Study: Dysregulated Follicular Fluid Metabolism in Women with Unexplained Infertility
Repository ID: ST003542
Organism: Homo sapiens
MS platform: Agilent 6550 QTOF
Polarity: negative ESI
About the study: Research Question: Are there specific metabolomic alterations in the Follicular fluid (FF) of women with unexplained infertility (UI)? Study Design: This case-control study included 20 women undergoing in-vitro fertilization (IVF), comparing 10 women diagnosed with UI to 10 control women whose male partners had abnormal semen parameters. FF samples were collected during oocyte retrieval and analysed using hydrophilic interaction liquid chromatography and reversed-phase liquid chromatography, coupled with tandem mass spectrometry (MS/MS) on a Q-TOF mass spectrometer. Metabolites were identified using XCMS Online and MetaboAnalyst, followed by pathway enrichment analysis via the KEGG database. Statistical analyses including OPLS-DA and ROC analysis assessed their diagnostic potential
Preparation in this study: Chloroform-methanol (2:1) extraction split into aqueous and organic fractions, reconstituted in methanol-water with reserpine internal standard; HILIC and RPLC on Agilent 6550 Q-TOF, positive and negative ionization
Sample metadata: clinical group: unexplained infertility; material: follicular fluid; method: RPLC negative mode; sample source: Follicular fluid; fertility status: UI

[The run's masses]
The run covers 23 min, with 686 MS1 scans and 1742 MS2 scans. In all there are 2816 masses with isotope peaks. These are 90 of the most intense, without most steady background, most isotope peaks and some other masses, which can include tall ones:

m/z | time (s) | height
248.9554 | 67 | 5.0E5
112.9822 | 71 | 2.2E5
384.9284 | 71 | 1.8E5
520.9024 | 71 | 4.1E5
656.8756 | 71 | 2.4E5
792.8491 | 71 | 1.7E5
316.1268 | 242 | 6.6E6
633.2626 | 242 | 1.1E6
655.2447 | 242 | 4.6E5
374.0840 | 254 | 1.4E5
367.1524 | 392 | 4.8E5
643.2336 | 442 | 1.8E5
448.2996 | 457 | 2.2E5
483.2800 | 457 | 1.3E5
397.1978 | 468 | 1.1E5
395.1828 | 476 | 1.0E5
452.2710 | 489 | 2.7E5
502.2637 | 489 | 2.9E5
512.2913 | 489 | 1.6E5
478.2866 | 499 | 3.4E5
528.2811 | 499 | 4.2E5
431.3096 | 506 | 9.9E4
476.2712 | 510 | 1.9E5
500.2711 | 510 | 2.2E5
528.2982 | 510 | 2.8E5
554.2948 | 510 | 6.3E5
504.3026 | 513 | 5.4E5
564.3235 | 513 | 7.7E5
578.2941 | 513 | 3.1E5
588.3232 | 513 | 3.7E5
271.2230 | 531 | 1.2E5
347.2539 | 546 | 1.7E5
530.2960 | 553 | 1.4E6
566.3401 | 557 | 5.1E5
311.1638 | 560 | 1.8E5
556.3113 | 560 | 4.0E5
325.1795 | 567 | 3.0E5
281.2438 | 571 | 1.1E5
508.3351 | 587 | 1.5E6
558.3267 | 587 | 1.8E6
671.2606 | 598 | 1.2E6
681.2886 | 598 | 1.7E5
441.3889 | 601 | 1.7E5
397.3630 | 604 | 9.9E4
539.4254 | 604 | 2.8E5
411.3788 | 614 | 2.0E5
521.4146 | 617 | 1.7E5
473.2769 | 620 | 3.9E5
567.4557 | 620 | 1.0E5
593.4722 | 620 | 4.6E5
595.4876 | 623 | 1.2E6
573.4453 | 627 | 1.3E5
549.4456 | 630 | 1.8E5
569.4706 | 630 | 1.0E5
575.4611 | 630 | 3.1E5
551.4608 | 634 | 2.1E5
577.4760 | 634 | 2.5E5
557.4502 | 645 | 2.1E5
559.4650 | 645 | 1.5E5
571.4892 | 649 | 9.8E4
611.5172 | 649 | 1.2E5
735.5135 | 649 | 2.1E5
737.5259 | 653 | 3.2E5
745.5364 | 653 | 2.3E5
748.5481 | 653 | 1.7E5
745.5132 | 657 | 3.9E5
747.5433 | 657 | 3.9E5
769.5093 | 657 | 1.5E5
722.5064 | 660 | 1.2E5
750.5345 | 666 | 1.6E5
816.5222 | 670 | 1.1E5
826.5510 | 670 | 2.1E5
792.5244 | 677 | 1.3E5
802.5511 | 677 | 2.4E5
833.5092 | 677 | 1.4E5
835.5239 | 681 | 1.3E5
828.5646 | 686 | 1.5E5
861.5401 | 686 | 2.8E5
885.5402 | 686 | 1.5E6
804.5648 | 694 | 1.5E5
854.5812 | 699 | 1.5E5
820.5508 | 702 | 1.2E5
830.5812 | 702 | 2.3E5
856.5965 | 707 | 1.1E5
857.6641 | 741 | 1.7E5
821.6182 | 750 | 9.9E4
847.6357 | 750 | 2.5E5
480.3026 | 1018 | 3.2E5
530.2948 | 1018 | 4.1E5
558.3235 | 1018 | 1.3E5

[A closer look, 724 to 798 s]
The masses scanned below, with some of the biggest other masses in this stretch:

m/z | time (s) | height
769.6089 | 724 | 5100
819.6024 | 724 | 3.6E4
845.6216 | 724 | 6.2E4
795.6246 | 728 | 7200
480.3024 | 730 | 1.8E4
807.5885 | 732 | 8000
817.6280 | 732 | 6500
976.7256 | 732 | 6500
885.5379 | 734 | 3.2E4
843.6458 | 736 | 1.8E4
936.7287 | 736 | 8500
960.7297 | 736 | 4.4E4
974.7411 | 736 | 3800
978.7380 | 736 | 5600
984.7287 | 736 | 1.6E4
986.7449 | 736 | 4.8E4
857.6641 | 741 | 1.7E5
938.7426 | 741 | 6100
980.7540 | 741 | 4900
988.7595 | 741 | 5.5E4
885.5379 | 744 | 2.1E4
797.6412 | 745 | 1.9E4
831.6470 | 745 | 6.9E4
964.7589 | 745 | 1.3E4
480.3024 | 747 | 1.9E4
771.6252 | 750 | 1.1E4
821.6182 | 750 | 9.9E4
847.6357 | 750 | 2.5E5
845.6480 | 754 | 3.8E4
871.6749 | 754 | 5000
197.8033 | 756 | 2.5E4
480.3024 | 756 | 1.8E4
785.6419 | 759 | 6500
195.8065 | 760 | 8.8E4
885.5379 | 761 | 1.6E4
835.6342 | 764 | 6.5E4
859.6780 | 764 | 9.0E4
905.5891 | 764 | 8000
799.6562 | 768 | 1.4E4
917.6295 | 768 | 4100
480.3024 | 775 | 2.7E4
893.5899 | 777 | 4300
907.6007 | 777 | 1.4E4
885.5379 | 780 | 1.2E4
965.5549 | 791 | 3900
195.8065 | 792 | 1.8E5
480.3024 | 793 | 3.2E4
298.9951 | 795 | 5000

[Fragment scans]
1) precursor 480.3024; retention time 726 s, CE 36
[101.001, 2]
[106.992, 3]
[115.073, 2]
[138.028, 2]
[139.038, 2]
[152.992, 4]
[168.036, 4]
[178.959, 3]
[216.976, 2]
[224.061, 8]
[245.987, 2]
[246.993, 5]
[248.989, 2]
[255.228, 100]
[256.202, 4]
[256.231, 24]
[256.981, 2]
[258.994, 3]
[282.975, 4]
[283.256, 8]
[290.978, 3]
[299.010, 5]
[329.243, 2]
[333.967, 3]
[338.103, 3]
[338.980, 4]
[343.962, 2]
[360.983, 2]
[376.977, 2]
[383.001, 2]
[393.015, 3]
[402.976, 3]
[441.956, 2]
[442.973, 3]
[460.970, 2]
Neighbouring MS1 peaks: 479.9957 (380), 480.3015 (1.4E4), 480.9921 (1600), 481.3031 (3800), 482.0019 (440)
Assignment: Best ion formula, uncertain: C23H47NO7P-. Some main peaks are unassigned, so the spectrum may be mixed.

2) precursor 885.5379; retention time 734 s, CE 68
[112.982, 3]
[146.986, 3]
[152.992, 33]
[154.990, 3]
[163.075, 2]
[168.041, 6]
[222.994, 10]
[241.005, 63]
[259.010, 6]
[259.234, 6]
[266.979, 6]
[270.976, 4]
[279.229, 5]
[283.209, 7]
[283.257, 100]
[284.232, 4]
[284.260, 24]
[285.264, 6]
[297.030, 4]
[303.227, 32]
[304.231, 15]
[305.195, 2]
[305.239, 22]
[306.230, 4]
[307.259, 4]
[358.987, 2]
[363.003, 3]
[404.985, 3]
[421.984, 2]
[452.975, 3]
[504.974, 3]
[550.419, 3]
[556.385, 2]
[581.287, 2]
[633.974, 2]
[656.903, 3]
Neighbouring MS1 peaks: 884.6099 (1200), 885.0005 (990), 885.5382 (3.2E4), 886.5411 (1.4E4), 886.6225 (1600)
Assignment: Composition C47H82O13P-; not identified further.

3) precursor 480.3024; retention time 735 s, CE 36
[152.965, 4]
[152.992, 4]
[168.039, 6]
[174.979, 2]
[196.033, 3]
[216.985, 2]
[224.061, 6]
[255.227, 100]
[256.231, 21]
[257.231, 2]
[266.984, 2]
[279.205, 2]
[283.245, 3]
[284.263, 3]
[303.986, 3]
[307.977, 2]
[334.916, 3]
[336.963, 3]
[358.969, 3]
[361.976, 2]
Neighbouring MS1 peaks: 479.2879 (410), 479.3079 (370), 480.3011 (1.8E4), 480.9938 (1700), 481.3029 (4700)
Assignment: Best ion formula, uncertain: C23H47NO7P-.

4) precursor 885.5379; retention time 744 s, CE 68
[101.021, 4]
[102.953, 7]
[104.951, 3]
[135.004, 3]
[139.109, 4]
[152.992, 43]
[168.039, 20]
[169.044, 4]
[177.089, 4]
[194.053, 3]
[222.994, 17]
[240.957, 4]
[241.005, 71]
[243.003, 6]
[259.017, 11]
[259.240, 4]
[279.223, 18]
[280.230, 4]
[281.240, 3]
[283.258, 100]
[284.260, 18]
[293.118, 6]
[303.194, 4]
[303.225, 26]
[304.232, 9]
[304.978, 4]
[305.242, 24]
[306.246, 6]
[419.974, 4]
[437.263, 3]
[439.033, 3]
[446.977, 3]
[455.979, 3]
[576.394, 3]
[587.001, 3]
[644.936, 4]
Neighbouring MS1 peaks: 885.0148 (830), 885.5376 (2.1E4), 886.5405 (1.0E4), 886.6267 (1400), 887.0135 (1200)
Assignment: Composition C47H82O13P-; not identified further. A better scan would help confirm this.

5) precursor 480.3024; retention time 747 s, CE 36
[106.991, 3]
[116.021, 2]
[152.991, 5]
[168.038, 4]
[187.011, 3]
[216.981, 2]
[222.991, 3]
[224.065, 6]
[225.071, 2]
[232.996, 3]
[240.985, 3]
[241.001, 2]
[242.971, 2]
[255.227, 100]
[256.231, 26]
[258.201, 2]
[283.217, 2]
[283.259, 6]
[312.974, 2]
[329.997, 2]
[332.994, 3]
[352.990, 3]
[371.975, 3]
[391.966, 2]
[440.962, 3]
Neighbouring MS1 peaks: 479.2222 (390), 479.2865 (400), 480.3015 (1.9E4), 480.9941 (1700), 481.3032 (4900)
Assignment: Best ion formula, uncertain: C23H47NO7P-.

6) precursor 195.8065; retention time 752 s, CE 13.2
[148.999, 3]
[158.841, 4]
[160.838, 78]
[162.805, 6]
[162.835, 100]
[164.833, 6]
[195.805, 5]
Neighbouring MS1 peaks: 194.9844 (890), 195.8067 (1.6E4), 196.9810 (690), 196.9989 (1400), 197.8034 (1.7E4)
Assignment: Reads as inorganic or metal-containing ion. Estimated probability 0.80.

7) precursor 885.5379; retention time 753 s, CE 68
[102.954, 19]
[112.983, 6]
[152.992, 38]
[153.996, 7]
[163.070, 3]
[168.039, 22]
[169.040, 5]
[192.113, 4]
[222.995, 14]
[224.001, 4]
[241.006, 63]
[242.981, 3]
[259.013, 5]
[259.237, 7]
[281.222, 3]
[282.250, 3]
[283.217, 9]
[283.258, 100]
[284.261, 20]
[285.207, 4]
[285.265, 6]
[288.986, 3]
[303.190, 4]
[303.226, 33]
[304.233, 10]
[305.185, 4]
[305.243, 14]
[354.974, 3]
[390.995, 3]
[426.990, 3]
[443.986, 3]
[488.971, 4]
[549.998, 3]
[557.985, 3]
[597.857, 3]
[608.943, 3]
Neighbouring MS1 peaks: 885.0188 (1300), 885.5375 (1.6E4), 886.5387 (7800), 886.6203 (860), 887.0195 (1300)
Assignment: Composition C47H82O13P-; not identified further.

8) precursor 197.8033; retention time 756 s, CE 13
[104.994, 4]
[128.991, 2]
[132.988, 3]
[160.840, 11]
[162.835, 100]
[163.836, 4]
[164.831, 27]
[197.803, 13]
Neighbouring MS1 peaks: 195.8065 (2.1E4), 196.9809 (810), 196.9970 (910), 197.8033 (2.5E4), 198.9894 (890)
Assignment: Reads as inorganic or metal-containing ion. Estimated probability 0.80.

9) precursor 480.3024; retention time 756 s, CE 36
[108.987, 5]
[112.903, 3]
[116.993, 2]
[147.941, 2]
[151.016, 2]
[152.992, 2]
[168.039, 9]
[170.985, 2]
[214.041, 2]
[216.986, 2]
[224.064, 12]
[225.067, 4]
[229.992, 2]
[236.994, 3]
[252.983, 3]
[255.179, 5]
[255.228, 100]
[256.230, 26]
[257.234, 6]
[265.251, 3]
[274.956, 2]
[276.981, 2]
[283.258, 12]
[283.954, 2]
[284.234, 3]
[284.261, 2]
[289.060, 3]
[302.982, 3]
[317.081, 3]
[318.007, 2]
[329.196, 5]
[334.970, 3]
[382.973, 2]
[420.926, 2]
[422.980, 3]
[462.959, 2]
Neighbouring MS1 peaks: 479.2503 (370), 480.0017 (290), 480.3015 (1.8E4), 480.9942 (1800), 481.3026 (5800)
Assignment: Best ion formula, uncertain: C23H47NO7P-. Some main peaks are unassigned, so the spectrum may be mixed.

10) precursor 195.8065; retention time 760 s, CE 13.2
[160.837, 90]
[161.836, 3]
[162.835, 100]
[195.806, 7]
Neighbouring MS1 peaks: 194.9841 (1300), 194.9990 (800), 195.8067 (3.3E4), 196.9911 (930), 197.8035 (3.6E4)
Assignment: Reads as inorganic or metal-containing ion. Estimated probability 0.80.

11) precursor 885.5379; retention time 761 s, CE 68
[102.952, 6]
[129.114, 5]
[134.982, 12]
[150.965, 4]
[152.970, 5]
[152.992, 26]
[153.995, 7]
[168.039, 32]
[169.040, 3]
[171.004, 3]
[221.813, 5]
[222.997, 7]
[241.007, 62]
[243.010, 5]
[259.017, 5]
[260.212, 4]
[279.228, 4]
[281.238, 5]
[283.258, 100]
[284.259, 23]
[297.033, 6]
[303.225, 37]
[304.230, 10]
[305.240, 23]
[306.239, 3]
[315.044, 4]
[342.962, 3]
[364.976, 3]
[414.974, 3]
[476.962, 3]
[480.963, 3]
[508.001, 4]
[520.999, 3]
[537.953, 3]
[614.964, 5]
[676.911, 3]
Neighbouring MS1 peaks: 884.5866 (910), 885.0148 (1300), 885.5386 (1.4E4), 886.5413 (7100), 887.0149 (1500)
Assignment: Best ion formula, uncertain: C47H82O13P-. The call may need more than this one scan.

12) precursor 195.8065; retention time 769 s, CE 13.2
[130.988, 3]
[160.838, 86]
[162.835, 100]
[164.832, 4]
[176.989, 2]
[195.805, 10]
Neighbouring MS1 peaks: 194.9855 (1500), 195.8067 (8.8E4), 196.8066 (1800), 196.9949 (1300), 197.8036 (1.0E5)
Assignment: Reads as inorganic or metal-containing ion. Estimated probability 0.80.

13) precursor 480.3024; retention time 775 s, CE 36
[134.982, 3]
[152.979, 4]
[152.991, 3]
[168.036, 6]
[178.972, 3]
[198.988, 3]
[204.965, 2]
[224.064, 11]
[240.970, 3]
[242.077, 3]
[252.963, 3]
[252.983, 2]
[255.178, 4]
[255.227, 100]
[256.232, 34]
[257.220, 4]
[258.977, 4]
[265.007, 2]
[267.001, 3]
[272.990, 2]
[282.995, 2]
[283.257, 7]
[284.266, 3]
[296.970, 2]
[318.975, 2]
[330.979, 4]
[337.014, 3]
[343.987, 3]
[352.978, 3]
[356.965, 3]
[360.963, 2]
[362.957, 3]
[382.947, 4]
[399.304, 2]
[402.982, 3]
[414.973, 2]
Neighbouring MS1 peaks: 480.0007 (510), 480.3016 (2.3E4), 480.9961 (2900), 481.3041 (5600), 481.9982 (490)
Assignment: Best ion formula, uncertain: C25H42N3O6-. A better scan would help confirm this. Some main peaks are unassigned, so the spectrum may be mixed.

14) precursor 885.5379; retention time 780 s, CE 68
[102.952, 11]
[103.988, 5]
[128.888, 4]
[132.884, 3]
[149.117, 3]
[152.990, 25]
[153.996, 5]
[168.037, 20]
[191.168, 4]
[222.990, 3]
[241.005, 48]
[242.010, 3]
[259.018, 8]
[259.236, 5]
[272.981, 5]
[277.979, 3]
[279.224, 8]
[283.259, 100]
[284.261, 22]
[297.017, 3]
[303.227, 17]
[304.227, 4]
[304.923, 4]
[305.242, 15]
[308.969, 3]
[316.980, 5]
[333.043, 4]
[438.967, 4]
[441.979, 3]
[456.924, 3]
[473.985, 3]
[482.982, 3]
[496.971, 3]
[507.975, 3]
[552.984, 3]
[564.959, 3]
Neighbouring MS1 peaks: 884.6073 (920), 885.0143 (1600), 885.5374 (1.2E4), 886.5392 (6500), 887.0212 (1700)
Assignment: Composition C47H82O13P-; not identified further.

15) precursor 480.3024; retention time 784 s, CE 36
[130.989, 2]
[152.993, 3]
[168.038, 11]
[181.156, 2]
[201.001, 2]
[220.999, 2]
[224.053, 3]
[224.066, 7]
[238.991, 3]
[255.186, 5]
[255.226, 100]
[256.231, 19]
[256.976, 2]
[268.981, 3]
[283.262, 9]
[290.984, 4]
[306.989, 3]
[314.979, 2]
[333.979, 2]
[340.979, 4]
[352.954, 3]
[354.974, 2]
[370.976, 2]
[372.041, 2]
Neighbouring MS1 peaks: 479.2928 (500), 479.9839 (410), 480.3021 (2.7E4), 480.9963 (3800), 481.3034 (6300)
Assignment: Best ion formula, uncertain: C23H47NO7P-.

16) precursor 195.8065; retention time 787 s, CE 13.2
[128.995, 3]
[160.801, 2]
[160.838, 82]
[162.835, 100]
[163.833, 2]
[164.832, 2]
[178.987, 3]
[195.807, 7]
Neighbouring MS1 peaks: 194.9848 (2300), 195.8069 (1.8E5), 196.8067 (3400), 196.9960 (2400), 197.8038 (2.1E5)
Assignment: Reads as inorganic or metal-containing ion. Estimated probability 0.80.

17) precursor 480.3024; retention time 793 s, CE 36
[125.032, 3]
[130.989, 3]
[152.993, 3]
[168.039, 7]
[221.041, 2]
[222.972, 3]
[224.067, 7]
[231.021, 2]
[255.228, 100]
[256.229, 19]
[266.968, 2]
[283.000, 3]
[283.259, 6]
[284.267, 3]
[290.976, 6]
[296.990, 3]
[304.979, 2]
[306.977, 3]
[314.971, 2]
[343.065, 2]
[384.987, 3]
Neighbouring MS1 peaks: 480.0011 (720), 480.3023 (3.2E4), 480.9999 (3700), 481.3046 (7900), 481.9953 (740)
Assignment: Best ion formula, uncertain: C23H47NO7P-. Some main peaks are unassigned, so the spectrum may be mixed.

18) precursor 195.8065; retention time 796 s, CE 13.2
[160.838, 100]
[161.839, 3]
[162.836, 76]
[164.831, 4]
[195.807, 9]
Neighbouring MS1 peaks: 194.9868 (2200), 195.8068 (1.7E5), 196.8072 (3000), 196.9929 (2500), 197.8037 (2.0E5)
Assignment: Reads as inorganic or metal-containing ion. Estimated probability 0.80.

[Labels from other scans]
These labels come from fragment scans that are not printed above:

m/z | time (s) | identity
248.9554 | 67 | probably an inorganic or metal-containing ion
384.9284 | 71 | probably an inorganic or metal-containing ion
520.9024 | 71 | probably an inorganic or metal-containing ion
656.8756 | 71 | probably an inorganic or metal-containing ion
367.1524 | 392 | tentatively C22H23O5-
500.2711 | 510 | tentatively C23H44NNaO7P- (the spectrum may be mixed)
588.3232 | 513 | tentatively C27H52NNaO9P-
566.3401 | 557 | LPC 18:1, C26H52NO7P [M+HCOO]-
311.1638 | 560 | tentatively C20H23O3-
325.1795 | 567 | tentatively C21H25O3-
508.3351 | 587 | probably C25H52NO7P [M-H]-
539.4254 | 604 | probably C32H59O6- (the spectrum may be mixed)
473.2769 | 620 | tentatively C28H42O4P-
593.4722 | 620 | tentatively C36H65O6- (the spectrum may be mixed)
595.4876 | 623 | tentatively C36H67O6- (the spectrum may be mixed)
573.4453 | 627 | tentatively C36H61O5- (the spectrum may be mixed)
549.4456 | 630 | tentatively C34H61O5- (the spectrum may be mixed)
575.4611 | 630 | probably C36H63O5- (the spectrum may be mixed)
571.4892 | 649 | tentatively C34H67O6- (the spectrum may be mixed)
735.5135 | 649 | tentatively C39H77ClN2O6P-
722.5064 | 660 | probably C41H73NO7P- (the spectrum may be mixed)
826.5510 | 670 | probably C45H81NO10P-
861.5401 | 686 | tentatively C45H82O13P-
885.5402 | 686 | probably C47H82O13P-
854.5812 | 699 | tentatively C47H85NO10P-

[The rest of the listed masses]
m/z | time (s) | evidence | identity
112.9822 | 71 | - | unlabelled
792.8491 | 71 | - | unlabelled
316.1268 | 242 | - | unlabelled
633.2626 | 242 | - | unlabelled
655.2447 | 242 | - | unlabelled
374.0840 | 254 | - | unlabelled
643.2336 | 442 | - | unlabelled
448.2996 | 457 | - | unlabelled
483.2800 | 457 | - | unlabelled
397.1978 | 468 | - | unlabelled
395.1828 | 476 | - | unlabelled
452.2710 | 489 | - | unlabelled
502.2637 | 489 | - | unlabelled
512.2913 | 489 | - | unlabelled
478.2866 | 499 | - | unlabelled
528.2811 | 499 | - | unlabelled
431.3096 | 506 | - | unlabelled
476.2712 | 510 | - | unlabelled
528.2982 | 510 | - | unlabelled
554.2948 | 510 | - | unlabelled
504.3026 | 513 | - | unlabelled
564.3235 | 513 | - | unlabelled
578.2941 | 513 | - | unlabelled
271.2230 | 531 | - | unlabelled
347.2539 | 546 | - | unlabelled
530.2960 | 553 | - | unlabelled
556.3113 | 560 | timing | probably [M+Cl]- of the molecule that gives 566.3401 (LPC 18:1)
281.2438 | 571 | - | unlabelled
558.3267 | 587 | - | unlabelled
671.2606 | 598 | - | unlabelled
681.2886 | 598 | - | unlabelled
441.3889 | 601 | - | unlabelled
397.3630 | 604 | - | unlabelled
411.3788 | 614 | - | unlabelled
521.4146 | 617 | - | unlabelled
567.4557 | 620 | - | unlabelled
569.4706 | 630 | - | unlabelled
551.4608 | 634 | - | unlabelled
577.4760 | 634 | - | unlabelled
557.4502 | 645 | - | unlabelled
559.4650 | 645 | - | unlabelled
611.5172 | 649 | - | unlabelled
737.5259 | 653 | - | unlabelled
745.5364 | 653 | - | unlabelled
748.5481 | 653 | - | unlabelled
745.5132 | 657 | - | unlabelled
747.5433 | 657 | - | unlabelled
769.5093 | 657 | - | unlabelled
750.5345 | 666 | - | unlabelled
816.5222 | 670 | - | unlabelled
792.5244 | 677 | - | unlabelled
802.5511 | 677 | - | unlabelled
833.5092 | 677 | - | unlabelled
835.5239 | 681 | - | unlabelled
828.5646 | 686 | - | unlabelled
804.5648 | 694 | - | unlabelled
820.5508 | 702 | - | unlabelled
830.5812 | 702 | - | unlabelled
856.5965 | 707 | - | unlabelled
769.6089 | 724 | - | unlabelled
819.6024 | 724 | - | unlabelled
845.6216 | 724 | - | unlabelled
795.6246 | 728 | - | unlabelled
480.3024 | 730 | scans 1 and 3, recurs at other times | tentatively C23H47NO7P- (the spectrum may be mixed) (perhaps background, or a peak's tail)
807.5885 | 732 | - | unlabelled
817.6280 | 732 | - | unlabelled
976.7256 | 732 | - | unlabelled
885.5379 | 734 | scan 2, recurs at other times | probably C47H82O13P- (perhaps background, or a peak's tail)
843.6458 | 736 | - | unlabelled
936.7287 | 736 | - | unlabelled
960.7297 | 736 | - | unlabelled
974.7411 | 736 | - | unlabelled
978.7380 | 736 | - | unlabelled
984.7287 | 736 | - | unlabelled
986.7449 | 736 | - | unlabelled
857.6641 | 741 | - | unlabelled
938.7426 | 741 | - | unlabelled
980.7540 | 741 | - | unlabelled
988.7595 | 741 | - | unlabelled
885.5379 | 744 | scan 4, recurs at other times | probably C47H82O13P- (perhaps background, or a peak's tail)
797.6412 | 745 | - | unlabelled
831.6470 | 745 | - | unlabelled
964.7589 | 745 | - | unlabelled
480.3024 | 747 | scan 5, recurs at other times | tentatively C23H47NO7P- (perhaps background, or a peak's tail)
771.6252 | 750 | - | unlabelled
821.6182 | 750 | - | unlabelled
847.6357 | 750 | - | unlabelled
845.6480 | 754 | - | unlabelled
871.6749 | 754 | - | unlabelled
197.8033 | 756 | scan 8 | probably an inorganic or metal-containing ion
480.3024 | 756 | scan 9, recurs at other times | tentatively C23H47NO7P- (the spectrum may be mixed) (perhaps background, or a peak's tail)
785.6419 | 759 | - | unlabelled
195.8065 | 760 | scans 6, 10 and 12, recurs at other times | probably an inorganic or metal-containing ion (perhaps background, or a peak's tail)
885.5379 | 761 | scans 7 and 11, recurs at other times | probably C47H82O13P- (perhaps background, or a peak's tail)
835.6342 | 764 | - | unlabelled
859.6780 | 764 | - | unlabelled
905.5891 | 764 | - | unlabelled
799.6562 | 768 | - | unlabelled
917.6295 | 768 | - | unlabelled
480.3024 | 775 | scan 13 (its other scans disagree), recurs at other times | tentatively C25H42N3O6- (the spectrum may be mixed) (perhaps background, or a peak's tail)
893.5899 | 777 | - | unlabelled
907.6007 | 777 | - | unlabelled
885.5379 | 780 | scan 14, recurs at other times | probably C47H82O13P- (perhaps background, or a peak's tail)
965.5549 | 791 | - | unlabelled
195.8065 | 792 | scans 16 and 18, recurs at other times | probably an inorganic or metal-containing ion (perhaps background, or a peak's tail)
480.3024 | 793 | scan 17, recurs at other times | tentatively C23H47NO7P- (the spectrum may be mixed) (perhaps background, or a peak's tail)
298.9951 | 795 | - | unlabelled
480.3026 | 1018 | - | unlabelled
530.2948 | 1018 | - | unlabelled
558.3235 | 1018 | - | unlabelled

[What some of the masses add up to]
- At 557 s, 2 masses probably come from one molecule, LPC 18:1 (C26H52NO7P): 566.3401 [M+HCOO]- and 556.3113 [M+Cl]-.